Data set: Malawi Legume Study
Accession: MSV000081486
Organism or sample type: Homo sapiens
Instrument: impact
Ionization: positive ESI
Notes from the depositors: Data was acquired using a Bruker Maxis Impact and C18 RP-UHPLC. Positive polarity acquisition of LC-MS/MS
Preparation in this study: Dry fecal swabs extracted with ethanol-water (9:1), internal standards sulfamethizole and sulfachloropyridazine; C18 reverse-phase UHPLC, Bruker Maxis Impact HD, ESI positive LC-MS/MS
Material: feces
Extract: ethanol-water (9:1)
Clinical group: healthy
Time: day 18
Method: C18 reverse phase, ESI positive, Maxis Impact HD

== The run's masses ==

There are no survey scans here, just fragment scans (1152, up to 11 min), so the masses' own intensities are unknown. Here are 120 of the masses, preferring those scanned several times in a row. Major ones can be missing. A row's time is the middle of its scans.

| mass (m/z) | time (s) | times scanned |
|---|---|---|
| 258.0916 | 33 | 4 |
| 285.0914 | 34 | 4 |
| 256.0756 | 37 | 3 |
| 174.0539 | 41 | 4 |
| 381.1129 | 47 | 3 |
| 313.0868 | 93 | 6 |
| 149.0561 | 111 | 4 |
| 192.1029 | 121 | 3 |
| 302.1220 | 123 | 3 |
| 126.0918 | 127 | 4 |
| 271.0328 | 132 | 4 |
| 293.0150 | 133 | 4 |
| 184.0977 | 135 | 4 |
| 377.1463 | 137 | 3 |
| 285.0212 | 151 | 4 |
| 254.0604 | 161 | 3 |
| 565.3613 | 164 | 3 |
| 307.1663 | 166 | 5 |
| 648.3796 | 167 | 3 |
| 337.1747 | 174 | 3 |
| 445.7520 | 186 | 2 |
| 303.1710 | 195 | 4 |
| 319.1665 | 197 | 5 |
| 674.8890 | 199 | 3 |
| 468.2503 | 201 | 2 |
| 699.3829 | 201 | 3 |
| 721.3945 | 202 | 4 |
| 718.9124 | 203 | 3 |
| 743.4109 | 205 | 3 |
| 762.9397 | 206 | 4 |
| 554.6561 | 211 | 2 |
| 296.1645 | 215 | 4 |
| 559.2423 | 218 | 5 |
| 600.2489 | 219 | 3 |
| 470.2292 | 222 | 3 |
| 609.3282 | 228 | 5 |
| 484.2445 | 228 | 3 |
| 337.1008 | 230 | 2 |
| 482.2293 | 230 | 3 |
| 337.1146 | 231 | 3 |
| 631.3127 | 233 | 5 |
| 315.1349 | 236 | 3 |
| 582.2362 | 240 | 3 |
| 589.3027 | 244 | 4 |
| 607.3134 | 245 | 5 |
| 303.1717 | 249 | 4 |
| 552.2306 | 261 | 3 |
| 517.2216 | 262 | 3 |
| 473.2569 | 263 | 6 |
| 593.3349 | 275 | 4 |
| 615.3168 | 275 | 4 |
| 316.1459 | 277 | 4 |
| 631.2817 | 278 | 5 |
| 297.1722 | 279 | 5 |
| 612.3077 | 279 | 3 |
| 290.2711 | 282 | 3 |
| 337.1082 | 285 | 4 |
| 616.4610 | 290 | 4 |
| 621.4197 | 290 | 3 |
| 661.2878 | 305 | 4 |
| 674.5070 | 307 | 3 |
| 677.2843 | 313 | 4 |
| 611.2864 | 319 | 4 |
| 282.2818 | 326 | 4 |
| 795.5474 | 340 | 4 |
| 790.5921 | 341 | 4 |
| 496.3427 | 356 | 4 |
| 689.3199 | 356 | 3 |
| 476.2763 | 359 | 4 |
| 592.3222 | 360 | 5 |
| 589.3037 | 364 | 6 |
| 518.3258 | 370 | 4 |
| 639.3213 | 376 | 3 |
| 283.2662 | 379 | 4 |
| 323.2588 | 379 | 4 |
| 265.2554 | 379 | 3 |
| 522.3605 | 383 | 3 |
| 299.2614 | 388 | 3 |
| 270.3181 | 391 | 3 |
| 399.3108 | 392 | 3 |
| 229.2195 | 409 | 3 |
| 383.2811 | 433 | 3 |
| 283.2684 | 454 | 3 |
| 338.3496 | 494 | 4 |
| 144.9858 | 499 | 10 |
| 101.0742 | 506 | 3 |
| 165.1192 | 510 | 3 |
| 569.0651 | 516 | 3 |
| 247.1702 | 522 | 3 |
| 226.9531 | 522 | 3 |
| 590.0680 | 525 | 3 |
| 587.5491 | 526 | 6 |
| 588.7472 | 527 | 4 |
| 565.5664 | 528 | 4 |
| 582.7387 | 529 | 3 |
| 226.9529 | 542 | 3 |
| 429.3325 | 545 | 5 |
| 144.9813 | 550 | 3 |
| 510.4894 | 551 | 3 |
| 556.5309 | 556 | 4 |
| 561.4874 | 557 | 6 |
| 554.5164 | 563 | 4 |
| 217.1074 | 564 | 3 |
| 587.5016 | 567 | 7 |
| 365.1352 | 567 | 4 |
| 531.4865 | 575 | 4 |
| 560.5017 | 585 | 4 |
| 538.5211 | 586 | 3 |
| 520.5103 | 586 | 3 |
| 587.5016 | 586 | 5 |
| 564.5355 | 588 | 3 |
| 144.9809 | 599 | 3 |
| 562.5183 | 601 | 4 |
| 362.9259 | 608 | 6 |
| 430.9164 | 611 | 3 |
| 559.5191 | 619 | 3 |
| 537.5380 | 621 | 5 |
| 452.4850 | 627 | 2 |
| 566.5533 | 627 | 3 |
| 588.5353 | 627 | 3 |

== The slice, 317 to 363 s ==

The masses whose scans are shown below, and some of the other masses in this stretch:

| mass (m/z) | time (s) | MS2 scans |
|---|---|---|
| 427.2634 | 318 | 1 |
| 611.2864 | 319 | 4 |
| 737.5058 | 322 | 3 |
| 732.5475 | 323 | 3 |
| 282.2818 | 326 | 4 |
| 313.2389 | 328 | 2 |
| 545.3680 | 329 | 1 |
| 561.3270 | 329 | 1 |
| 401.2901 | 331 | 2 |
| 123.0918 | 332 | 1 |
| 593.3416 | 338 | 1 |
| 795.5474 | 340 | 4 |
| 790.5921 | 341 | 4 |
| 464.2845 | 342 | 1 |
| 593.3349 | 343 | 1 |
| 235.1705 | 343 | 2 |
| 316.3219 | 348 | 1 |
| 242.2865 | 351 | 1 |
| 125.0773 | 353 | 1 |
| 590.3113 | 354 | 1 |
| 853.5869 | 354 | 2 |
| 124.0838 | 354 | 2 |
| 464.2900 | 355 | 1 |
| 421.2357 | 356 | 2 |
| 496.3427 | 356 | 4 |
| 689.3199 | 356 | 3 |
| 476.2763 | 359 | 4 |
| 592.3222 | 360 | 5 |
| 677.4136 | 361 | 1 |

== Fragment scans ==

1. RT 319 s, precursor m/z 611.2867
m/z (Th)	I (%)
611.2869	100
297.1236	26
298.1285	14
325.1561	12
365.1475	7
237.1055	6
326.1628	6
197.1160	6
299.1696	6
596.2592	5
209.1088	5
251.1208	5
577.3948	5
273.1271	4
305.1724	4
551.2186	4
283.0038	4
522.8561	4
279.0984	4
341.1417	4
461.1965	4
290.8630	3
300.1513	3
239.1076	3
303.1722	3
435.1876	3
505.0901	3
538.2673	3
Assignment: Fragments: 298.1285 C14H20NO6+, 297.1236 C17H17N2O3+. Best ion formula, uncertain: C35H39N4O6+.

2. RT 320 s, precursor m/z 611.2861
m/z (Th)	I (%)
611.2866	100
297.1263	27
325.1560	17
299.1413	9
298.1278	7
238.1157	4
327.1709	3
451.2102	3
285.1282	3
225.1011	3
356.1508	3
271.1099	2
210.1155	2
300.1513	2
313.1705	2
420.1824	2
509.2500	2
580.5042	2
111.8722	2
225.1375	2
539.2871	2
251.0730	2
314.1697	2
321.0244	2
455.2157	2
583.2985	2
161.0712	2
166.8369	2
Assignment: Peaks explained: 327.1709 C19H23N2O3+, 325.1560 C19H21N2O3+. Best ion formula, uncertain: C35H39N4O6+.
Candidates for C35H38N4O6 [M+H]+, with the chance of each: CC=CC1=CN2C(=O)c3cc(OC)c(OCCCOc4cc5c(cc4OC)C(=O)N4C=C(C=CC)CC4CN5)cc3N=CC2C1, p=0.09 | CC=CC1=CN2C(=O)c3cc(OC)c(OCCCOc4cc5c(cc4C)C(=O)N4C=C(C=CC)CC4C(O)N5)cc3N=CC2C1, p=0.08 | CC=CC1=CN2C(=O)c3cc(OC)c(OCCCOc4cc5c(cc4OC)C(O)N4C=C(C=CC)CC4C=N5)cc3N=CC2C1, p=0.03 | other, p=0.80

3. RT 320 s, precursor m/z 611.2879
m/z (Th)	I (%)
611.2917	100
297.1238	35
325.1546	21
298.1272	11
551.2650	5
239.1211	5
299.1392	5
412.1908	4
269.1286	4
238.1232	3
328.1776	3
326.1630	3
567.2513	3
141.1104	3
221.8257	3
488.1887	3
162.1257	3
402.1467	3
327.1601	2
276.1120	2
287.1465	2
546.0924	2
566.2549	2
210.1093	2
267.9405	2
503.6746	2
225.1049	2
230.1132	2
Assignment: Losses from the precursor: C2H4O2 to 551.2650. Fragments: 325.1546 C19H21N2O3+, 297.1238 C17H17N2O3+. Best ion formula, uncertain: C35H39N4O6+. Likely class: Tetrapyrroles and derivatives.

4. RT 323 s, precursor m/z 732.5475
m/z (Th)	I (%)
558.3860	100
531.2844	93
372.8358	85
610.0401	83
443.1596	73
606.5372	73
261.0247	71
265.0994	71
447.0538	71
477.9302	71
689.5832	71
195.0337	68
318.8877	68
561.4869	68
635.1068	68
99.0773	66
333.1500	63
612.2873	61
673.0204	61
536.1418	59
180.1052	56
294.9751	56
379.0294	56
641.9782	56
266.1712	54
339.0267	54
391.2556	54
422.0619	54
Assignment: Best ion formula, uncertain: C36H78NO13+. A better scan would help confirm this. Much of the strong signal is not assigned to this ion.

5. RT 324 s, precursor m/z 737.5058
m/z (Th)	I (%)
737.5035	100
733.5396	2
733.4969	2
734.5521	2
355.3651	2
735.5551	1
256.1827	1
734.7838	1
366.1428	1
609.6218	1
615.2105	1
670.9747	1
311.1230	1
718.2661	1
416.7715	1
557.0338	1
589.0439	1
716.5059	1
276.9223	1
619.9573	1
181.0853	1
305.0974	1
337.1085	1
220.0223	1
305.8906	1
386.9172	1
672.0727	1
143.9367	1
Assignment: Best ion formula, uncertain: C36H74NaO13+. Another ion of the same compound would help confirm this.

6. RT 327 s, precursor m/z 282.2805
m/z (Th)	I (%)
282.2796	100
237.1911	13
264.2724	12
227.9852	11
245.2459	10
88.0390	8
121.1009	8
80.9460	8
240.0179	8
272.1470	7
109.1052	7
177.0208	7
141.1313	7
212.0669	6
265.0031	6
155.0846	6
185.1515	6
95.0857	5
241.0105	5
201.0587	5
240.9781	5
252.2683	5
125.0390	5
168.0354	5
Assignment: Losses from the precursor: CH2O to 252.2683. Best ion formula, uncertain: C18H36NO+. A better scan would help confirm this.

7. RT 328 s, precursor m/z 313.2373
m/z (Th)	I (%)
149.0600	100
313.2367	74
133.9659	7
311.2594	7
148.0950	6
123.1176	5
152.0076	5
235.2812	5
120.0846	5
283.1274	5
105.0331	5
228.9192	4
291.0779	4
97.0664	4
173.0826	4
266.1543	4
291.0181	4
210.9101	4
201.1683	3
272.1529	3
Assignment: C18H33O4+; most likely C18H32O4 as [M+H]+. No structure assigned. A better scan would help confirm this.

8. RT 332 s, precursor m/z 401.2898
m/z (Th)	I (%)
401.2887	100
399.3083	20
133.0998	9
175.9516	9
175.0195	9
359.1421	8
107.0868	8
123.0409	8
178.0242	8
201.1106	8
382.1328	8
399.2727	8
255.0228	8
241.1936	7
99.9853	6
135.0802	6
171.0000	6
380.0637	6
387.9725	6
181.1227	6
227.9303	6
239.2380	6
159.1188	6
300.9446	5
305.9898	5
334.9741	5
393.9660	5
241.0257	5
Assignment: Losses from the precursor: C6H10O5 to 239.2380. Fragments with one fitting formula: 107.0868 C8H11+.

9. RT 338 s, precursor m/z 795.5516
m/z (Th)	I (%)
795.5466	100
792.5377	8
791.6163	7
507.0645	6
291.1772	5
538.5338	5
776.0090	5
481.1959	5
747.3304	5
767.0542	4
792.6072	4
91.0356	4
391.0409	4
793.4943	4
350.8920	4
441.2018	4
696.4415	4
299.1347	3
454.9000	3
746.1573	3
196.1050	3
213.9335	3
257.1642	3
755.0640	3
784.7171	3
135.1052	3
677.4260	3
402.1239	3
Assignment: Best ion formula, uncertain: C39H80NaO14+. Another ion of the same compound would help confirm this.

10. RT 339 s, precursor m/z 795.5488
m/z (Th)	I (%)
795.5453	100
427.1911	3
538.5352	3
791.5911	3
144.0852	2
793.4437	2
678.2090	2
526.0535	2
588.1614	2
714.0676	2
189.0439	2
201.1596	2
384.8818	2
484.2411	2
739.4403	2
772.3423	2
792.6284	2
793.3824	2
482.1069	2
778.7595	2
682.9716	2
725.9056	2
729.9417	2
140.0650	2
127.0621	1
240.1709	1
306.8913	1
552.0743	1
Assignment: Best ion formula, uncertain: C39H80NaO14+. Another ion of the same compound would help confirm this.

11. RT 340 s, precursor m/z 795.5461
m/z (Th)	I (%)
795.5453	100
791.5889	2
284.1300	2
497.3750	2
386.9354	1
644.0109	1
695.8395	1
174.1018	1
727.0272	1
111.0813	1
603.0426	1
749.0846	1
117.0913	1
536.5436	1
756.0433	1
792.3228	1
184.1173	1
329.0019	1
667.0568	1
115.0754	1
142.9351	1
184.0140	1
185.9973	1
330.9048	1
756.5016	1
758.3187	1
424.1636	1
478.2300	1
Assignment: Best ion formula, uncertain: C39H80NaO14+. Another ion of the same compound would help confirm this.

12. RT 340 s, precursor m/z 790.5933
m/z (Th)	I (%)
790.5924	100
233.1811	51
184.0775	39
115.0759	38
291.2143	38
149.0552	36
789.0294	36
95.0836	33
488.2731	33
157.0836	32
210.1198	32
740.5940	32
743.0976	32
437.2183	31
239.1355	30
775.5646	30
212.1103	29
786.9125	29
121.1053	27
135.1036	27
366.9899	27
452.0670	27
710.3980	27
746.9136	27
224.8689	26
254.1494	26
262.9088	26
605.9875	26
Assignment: Best ion formula, uncertain: C39H84NO14+. Another ion of the same compound would help confirm this. Much of the strong signal is not assigned to this ion.

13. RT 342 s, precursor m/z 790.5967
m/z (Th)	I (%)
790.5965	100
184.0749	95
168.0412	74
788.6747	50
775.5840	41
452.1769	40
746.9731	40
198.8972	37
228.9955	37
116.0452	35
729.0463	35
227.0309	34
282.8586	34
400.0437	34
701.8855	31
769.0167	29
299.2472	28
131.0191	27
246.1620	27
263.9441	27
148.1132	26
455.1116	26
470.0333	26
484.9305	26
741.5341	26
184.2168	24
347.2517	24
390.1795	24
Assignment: Best ion formula, uncertain: C43H85NO9P+. Another ion of the same compound would help confirm this. Much of the strong signal is not assigned to this ion.

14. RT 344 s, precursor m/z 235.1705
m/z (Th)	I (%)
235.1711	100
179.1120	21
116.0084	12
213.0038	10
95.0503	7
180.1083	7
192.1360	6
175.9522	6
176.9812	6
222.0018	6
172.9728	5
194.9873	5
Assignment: Best ion formula, uncertain: C15H23O2+. A better scan would help confirm this.

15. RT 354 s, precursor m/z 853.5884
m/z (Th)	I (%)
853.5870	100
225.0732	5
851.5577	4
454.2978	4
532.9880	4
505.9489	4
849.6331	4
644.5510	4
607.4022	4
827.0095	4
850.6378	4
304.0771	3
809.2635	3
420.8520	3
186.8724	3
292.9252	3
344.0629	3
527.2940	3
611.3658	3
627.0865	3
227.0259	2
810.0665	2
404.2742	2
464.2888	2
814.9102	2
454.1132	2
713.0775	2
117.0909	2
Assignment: Best ion formula, uncertain: C42H86NaO15+. Another ion of the same compound would help confirm this.

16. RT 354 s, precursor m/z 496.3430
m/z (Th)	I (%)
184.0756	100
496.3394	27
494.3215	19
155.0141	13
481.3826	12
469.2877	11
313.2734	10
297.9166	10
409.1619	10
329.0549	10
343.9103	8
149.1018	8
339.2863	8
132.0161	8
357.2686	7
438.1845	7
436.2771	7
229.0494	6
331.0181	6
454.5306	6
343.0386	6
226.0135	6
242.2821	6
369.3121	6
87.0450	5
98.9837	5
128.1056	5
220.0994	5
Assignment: The ion is C24H51NO7P+. A better scan would help confirm this.

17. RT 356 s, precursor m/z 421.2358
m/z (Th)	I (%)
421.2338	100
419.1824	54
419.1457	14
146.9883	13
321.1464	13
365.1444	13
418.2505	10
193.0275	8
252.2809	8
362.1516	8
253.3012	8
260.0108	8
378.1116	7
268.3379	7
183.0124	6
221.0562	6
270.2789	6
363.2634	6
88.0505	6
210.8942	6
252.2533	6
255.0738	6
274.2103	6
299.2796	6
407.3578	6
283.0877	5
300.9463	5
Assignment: The ion is C18H39NaO7P+. A better scan would help confirm this.

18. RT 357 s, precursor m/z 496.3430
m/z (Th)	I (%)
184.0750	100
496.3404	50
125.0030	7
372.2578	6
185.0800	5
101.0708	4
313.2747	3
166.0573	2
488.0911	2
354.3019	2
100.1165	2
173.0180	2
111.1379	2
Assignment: Best ion formula, uncertain: C24H51NO7P+. Likely class: Glycerophospholipids.

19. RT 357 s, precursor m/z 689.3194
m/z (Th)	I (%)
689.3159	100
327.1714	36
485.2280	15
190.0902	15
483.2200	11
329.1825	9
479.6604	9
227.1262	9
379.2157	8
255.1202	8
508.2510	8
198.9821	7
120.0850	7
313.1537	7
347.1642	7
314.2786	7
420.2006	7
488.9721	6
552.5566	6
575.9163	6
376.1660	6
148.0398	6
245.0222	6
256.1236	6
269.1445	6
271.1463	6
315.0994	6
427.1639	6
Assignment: Ranked ion formulas (unconfirmed): C38H49N4O4S2+, score 0.15.

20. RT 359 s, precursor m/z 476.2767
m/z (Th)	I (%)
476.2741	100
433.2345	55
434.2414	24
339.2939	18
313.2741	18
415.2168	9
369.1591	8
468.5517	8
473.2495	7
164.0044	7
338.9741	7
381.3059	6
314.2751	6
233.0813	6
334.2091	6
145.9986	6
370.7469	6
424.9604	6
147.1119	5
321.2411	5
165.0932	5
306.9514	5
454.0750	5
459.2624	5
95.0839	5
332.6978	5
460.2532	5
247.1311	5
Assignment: Tentatively the lipid LPE 16:0 (C21H44NO7P, [M+Na]+).

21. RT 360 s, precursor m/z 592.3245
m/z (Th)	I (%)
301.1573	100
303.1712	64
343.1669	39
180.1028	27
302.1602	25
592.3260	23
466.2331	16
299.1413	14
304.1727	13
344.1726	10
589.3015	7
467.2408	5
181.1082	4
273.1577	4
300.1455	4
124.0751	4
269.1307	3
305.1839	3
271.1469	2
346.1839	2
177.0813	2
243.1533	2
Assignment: Ranked ion formulas (unconfirmed): C33H47NNaO7+, score 0.10.

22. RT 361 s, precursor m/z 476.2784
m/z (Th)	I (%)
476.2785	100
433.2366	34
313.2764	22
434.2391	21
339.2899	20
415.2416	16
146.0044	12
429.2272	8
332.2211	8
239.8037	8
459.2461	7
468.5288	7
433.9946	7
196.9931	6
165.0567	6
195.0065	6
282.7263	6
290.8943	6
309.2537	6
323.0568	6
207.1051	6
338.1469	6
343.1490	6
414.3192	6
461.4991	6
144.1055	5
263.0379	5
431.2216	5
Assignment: Losses from the precursor: C2H7N to 431.2216. The ion is C21H44NNaO7P+. A better scan would help confirm this.

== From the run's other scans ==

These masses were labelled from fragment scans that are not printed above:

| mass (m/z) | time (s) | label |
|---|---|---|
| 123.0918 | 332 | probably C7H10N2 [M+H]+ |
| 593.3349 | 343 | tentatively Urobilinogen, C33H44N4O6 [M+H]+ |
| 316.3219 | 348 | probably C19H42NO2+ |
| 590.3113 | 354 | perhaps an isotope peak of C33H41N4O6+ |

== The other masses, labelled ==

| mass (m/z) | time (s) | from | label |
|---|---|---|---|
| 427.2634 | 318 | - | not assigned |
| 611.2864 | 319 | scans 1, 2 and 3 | tentatively C35H39N4O6+ |
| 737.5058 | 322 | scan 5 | tentatively C36H74NaO13+ |
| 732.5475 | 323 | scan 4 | tentatively C36H78NO13+ (the spectrum may be mixed) |
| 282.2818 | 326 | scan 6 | tentatively C18H36NO+ |
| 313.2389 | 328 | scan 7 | probably C18H32O4 [M+H]+ |
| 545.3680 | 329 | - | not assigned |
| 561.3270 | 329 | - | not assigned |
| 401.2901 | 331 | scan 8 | not assigned |
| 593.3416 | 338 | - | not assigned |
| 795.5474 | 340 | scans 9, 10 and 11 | tentatively C39H80NaO14+ |
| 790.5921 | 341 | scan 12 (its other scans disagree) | tentatively C39H84NO14+ (the spectrum may be mixed) |
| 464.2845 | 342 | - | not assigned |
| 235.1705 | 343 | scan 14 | tentatively C15H23O2+ |
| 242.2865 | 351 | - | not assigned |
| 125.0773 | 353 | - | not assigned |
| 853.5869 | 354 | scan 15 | tentatively C42H86NaO15+ |
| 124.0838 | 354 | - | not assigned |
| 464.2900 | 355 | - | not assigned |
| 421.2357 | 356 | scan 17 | probably C18H39NaO7P+ |
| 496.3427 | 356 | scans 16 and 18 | probably C24H51NO7P+ |
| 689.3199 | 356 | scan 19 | not assigned |
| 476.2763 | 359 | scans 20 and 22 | tentatively LPE 16:0, C21H44NO7P [M+Na]+ |
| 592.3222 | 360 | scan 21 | not assigned |
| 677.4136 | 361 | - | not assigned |